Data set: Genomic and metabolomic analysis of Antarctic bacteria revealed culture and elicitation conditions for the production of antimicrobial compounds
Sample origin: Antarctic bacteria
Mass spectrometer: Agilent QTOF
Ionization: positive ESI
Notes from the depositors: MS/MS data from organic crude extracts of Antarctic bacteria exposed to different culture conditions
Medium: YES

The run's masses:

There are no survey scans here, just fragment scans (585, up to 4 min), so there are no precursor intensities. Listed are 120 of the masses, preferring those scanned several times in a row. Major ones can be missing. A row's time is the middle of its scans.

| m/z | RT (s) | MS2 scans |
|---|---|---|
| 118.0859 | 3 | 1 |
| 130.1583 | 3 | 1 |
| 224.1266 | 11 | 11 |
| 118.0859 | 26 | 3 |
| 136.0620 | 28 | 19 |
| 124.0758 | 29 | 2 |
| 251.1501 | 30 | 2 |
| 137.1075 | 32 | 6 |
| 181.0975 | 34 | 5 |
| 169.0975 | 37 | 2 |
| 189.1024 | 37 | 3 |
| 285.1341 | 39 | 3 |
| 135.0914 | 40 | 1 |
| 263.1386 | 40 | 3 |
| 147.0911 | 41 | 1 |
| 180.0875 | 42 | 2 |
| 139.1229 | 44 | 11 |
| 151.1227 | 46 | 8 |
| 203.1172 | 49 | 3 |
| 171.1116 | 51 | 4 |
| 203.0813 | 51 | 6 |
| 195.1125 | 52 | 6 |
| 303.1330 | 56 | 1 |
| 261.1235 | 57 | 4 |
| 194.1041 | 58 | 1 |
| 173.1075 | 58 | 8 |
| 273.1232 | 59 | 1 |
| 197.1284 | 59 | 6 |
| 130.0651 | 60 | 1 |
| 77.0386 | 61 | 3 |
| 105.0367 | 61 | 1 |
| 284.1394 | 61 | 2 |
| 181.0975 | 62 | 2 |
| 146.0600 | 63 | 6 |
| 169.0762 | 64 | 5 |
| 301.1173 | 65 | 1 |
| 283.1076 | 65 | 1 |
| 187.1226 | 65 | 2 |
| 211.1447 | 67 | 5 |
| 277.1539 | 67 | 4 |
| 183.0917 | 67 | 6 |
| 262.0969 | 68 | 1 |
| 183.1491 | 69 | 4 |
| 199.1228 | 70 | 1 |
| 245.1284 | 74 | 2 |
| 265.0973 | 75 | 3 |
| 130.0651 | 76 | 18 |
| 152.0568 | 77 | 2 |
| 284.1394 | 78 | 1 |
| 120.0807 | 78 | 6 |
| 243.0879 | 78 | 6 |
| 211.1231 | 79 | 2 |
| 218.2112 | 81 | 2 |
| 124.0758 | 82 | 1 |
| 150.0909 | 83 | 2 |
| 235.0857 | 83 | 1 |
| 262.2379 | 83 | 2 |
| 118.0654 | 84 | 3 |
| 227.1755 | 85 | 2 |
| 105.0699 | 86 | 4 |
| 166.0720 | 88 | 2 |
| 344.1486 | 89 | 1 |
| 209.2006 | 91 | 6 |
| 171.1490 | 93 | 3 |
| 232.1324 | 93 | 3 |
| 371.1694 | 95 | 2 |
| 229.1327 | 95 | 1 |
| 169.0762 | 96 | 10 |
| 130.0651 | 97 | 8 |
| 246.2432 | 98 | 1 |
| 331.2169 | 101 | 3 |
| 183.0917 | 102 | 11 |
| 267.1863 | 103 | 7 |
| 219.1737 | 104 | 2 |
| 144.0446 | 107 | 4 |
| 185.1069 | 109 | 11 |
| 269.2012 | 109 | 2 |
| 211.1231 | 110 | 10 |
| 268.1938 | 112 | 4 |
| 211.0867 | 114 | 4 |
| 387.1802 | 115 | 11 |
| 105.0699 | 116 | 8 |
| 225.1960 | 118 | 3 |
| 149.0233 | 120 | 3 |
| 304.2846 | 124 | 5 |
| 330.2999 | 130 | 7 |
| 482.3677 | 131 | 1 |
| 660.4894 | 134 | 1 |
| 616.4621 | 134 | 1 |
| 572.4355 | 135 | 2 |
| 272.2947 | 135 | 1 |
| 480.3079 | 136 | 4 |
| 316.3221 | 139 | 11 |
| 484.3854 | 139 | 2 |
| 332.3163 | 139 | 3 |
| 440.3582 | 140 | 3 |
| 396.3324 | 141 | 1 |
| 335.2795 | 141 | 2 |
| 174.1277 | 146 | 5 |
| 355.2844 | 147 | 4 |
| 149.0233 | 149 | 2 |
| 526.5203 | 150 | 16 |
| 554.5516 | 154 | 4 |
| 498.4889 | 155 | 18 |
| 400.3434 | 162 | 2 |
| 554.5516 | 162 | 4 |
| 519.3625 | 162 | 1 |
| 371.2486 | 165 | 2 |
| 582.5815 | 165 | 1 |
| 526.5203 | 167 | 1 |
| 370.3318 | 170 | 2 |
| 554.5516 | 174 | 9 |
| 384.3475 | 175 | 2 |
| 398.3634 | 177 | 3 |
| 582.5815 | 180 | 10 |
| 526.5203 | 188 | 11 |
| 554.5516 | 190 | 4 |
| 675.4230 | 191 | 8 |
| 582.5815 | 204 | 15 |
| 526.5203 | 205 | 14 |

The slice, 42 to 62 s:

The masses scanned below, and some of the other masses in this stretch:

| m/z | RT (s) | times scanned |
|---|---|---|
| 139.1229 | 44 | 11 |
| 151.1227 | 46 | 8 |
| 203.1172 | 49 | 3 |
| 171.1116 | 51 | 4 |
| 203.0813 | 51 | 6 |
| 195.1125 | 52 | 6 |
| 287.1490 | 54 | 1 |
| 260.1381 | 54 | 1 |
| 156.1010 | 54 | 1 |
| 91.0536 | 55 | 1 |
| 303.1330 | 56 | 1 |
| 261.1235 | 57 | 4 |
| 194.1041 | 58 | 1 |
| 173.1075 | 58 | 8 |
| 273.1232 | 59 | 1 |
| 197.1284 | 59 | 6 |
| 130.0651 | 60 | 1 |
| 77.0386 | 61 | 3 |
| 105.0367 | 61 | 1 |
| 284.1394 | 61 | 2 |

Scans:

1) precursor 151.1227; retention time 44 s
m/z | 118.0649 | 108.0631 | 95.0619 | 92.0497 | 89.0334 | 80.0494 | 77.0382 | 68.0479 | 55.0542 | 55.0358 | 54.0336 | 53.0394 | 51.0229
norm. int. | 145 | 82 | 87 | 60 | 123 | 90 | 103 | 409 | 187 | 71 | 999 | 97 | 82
Ion C9H15N2+, likely [M+H]+ of C9H14N2; structure open. (p = 0.82).
Peak formulas, by exact mass:
  92.0497 = C6H6N+ loss of C3H9N
  80.0494 = C5H6N+ loss of C4H9N
  77.0382 = C6H5+ loss of C3H10N2
  68.0479 = C4H6N+ loss of C5H9N
  55.0542 = C4H7+ loss of C5H8N2
  54.0336 = C3H4N+ loss of C6H11N
  53.0394 = C4H5+ loss of C5H10N2
  51.0229 = C4H3+ loss of C5H12N2

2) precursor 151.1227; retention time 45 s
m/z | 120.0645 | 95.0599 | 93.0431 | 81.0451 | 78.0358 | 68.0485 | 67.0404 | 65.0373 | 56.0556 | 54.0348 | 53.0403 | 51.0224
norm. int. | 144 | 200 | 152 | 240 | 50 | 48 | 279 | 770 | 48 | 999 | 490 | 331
Ion C9H15N2+, likely [M+H]+ of C9H14N2; structure open. (p = 0.89).
Peak formulas, by exact mass:
  95.0599 = C5H7N2+ loss of C4H8
  93.0431 = C5H5N2+ loss of C4H10
  81.0451 = C4H5N2+ loss of C5H10
  68.0485 = C4H6N+ loss of C5H9N
  65.0373 = C5H5+ loss of C4H10N2
  54.0348 = C3H4N+ loss of C6H11N
  51.0224 = C4H3+ loss of C5H12N2
Ranked candidates for C9H14N2 [M+H]+:
  Pentylpyrazine, CCCCCc1cnccn1, p=0.05
  3-(3-aminocyclohexyl)prop-2-enenitrile, N#CC=CC1CCCC(N)C1, p=0.05
  N-(3-methylbut-3-enyl)pyrrol-1-amine, C=C(C)CCNn1cccc1, p=0.03
  not listed, p=0.87

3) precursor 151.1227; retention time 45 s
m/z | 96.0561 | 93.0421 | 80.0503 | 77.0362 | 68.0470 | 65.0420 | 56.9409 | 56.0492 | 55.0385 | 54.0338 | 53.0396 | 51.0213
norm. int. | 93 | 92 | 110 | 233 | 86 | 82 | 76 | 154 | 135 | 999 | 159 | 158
Ion C9H15N2+, likely [M+H]+ of C9H14N2; structure open. (p = 0.82).
Peak formulas, by exact mass:
  80.0503 = C5H6N+ loss of C4H9N
  56.0492 = C3H6N+ loss of C6H9N
  54.0338 = C3H4N+ loss of C6H11N
  53.0396 = C4H5+ loss of C5H10N2
  51.0213 = C4H3+ loss of C5H12N2

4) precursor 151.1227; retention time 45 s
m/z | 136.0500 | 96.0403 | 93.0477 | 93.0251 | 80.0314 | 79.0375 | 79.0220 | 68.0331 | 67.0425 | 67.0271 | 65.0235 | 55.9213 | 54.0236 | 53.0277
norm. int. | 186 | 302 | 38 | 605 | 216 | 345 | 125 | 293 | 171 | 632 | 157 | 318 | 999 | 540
Best ion formula, uncertain: C9H15N2+. This scan alone may not settle the call. Much of the strong signal is not assigned to this ion.

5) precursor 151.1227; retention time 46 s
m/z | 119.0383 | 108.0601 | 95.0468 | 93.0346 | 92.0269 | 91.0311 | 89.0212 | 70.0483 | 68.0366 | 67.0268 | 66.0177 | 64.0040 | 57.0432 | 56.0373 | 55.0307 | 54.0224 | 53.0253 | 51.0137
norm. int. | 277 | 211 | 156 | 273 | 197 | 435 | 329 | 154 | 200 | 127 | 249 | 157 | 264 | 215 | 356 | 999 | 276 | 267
Best ion formula, uncertain: C9H15N2+. Much of the strong signal is not assigned to this ion.

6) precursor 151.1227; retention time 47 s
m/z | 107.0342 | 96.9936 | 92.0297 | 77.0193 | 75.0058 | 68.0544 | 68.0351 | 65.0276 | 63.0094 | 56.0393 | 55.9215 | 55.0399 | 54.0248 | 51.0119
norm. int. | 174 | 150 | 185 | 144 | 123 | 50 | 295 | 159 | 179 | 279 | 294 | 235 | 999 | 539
Ion formula C9H15N2+; adduct and structure open. This scan alone may not settle the call. Much of the strong signal is not assigned to this ion.

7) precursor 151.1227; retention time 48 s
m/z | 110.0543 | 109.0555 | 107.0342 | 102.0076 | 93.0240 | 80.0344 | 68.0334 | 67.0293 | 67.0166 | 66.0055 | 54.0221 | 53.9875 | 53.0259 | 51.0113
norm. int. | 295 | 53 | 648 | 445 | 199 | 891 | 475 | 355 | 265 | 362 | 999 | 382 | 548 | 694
Best ion formula, uncertain: C9H15N2+. Much of the strong signal is not assigned to this ion.

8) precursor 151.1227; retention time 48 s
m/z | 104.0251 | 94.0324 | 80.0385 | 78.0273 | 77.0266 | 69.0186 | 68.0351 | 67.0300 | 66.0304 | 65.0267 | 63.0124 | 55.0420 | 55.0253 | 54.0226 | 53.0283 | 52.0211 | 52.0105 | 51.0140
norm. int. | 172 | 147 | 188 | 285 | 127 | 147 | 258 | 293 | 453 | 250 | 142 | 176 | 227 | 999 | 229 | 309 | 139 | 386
Best ion formula, uncertain: C9H15N2+. Much of the strong signal is not assigned to this ion.

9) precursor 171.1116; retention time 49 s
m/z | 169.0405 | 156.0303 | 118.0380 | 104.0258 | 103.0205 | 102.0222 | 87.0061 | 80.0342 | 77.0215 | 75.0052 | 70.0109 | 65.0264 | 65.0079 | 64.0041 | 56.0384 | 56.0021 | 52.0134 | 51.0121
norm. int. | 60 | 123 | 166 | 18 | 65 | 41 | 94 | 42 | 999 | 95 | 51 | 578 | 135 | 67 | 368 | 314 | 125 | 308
Best ion formula, uncertain: C8H15N2O2+. This scan alone may not settle the call. Much of the strong signal is not assigned to this ion.

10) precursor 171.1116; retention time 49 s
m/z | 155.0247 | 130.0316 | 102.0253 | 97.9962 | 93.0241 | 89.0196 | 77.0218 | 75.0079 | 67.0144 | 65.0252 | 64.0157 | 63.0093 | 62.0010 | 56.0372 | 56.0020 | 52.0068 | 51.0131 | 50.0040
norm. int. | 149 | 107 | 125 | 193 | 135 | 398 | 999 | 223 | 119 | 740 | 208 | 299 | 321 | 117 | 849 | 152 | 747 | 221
Best ion formula, uncertain: C8H15N2O2+. This scan alone may not settle the call. Much of the strong signal is not assigned to this ion.

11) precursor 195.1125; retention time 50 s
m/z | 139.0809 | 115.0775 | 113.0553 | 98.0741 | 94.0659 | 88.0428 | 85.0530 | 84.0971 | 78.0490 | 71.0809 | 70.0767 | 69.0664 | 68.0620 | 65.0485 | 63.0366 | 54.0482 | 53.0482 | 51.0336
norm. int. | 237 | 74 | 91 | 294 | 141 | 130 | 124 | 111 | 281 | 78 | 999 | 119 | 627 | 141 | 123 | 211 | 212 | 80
Best ion formula, uncertain: C10H15N2O2+. This scan alone may not settle the call. (p = 0.78).
Peak formulas, by exact mass:
  94.0659 = C6H8N+ loss of C4H7NO2
Ranked candidates for C10H14N2O2 [M+H]+:
  O=C1C2CCCN2C(=O)C2CCCN12, p=0.17
  not listed, p=0.83

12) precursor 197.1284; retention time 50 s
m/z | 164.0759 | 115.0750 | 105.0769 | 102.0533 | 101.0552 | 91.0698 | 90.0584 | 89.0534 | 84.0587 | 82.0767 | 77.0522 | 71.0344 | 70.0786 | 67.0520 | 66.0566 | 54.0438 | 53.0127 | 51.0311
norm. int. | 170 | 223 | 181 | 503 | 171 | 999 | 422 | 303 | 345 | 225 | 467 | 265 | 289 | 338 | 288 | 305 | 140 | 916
Best ion formula, uncertain: C10H17N2O2+. This scan alone may not settle the call. Much of the strong signal is not assigned to this ion.

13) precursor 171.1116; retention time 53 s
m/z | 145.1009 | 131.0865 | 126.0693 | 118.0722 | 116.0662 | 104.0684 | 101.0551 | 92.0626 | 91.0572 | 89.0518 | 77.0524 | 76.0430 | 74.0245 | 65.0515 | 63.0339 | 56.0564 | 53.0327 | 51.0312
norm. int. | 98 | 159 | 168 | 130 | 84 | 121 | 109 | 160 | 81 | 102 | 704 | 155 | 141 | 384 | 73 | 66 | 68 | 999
Best ion formula, uncertain: C8H15N2O2+. Much of the strong signal is not assigned to this ion.

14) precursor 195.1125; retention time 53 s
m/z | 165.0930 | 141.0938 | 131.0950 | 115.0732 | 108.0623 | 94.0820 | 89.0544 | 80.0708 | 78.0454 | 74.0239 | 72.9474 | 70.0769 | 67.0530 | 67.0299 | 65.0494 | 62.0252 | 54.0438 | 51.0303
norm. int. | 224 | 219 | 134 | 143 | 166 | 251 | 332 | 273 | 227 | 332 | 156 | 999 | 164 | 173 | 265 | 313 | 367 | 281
Best ion formula, uncertain: C10H15N2O2+. This scan alone may not settle the call. Much of the strong signal is not assigned to this ion.

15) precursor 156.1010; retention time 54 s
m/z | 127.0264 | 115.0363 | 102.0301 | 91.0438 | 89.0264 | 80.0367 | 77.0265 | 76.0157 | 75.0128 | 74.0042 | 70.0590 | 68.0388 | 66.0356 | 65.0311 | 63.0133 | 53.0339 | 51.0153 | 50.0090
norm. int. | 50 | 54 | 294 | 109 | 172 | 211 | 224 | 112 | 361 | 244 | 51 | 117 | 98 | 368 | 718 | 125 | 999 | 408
Best ion formula, uncertain: C8H14NO2+. This scan alone may not settle the call. Much of the strong signal is not assigned to this ion.

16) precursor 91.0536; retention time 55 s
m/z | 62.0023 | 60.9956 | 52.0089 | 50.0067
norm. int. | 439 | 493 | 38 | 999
Ion formula C7H7+; adduct and structure open. This scan alone may not settle the call. Much of the strong signal is not assigned to this ion.

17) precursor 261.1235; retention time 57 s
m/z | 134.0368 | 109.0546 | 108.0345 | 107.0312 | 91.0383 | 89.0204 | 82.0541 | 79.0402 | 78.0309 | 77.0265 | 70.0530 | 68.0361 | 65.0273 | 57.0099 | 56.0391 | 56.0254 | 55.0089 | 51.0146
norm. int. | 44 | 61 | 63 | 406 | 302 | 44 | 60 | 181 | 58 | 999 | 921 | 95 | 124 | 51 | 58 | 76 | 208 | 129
[M+H]+ of C14H16N2O3; probably cyclo(tyrosyl-prolyl), O=C1NC(Cc2ccc(O)cc2)C(=O)N2CCCC12 or a near isomer. This scan alone may not settle the call. (p = 0.86).
Peak formulas, by exact mass:
  91.0383 = C3H7O3+ loss of C11H10N2
  79.0402 = C2H7O3+ loss of C12H10N2

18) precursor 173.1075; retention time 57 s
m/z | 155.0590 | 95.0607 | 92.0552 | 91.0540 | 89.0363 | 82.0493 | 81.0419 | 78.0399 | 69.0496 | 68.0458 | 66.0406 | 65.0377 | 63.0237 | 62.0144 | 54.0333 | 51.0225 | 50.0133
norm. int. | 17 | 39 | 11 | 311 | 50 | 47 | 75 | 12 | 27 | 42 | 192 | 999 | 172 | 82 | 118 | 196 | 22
Ion formula C11H13N2+; adduct and structure open. (p = 1.00).
Peak formulas, by exact mass:
  91.0540 = C7H7+ loss of C4H6N2
  65.0377 = C5H5+ loss of C6H8N2
  63.0237 = C5H3+ loss of C6H10N2
  54.0333 = C3H4N+ loss of C8H9N
  51.0225 = C4H3+ loss of C7H10N2

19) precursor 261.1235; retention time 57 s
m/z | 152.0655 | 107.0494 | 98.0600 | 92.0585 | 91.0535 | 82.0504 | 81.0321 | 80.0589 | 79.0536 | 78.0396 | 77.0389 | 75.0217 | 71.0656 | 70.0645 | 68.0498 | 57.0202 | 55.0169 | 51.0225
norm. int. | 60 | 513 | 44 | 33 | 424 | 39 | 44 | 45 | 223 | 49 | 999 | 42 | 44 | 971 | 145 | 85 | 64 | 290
cyclo(tyrosyl-prolyl), O=C1NC(Cc2ccc(O)cc2)C(=O)N2CCCC12 or a close isomer (C14H16N2O3, [M+H]+). (p = 0.92).
Peak formulas, by exact mass:
  107.0494 = C7H7O+ loss of C7H10N2O2
  98.0600 = C5H8NO+ loss of C9H9NO2
  91.0535 = C7H7+ loss of C7H10N2O3
  81.0321 = C5H5O+ loss of C9H12N2O2
  79.0536 = C6H7+ loss of C8H10N2O3
  77.0389 = C6H5+ loss of C8H12N2O3
  70.0645 = C4H8N+ loss of C10H9NO3
  68.0498 = C4H6N+ loss of C10H11NO3
  55.0169 = C3H3O+
  51.0225 = C4H3+

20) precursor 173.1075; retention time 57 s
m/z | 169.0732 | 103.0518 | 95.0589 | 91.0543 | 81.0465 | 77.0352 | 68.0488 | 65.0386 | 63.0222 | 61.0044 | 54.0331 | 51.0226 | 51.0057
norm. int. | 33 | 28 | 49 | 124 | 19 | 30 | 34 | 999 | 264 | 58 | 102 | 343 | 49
Ion formula C11H13N2+; adduct and structure open. (p = 1.00).
Peak formulas, by exact mass:
  95.0589 = C5H7N2+ loss of C6H6
  91.0543 = C7H7+ loss of C4H6N2
  65.0386 = C5H5+ loss of C6H8N2
  63.0222 = C5H3+ loss of C6H10N2
  54.0331 = C3H4N+ loss of C8H9N
  51.0226 = C4H3+ loss of C7H10N2

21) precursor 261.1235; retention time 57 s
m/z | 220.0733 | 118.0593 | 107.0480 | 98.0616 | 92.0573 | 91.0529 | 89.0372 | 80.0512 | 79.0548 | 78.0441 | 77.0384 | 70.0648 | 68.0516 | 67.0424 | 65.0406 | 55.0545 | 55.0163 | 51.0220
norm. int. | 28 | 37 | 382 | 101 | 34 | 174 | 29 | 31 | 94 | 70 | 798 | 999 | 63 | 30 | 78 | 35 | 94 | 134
cyclo(tyrosyl-prolyl), O=C1NC(Cc2ccc(O)cc2)C(=O)N2CCCC12 or a close isomer (C14H16N2O3, [M+H]+). (p = 0.92).
Peak formulas, by exact mass:
  107.0480 = C7H7O+ loss of C7H10N2O2
  91.0529 = C7H7+ loss of C7H10N2O3
  79.0548 = C6H7+ loss of C8H10N2O3
  77.0384 = C6H5+ loss of C8H12N2O3
  70.0648 = C4H8N+ loss of C10H9NO3
  55.0163 = C3H3O+
  51.0220 = C4H3+

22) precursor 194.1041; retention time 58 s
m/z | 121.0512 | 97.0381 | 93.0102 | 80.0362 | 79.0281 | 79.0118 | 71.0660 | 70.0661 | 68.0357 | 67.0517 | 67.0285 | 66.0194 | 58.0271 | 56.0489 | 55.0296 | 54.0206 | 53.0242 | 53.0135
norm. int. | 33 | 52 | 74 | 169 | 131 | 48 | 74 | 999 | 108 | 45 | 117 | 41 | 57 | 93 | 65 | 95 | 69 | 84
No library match. Formula: undetermined. By mass alone: 70.0661 C4H8N+, 67.0285 C3H3N2+, 58.0271 C2H4NO+, 56.0489 C3H6N+, 55.0296 C2H3N2+, 53.0135 C2HN2+. Often a marker: 70.0661 (proline immonium); isomers are possible.

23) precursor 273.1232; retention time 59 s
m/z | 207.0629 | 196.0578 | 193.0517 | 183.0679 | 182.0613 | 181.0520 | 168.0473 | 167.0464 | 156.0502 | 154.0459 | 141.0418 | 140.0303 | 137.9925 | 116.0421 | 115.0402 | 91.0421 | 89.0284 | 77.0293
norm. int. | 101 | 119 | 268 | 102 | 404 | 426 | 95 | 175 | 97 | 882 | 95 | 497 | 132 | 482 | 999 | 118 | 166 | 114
Ion formula C15H17N2O3+; adduct and structure open. This scan alone may not settle the call. Much of the strong signal is not assigned to this ion.

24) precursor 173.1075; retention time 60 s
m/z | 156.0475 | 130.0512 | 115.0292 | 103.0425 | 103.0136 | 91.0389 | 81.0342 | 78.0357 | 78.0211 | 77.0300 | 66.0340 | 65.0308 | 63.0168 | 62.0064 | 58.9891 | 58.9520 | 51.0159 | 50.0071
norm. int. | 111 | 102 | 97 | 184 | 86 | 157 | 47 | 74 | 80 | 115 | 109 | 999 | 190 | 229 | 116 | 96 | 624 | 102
Ion formula C11H13N2+; adduct and structure open. This scan alone may not settle the call. Much of the strong signal is not assigned to this ion.

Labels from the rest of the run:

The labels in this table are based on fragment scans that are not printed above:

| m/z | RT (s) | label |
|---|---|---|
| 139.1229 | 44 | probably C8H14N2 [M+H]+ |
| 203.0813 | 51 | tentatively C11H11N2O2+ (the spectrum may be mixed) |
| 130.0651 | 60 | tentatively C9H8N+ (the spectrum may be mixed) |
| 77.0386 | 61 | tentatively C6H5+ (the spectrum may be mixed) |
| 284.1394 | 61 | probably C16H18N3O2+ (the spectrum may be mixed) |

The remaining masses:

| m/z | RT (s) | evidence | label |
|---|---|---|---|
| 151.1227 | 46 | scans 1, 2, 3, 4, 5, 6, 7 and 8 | probably C9H14N2 [M+H]+ |
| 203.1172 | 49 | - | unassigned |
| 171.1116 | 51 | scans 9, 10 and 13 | tentatively C8H15N2O2+ (the spectrum may be mixed) |
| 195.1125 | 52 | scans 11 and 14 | tentatively C10H15N2O2+ |
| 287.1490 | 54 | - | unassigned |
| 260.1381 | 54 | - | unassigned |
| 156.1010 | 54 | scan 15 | tentatively C8H14NO2+ (the spectrum may be mixed) |
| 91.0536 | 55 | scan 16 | probably C7H7+ (the spectrum may be mixed) |
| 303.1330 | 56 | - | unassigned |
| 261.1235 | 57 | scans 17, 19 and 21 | likely cyclo(tyrosyl-prolyl) or an isomer, C14H16N2O3 [M+H]+ |
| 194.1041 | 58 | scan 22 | unassigned |
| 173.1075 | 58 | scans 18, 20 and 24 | C11H13N2+ |
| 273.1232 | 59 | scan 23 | probably C15H17N2O3+ (the spectrum may be mixed) |
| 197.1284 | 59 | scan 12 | tentatively C10H17N2O2+ (the spectrum may be mixed) |
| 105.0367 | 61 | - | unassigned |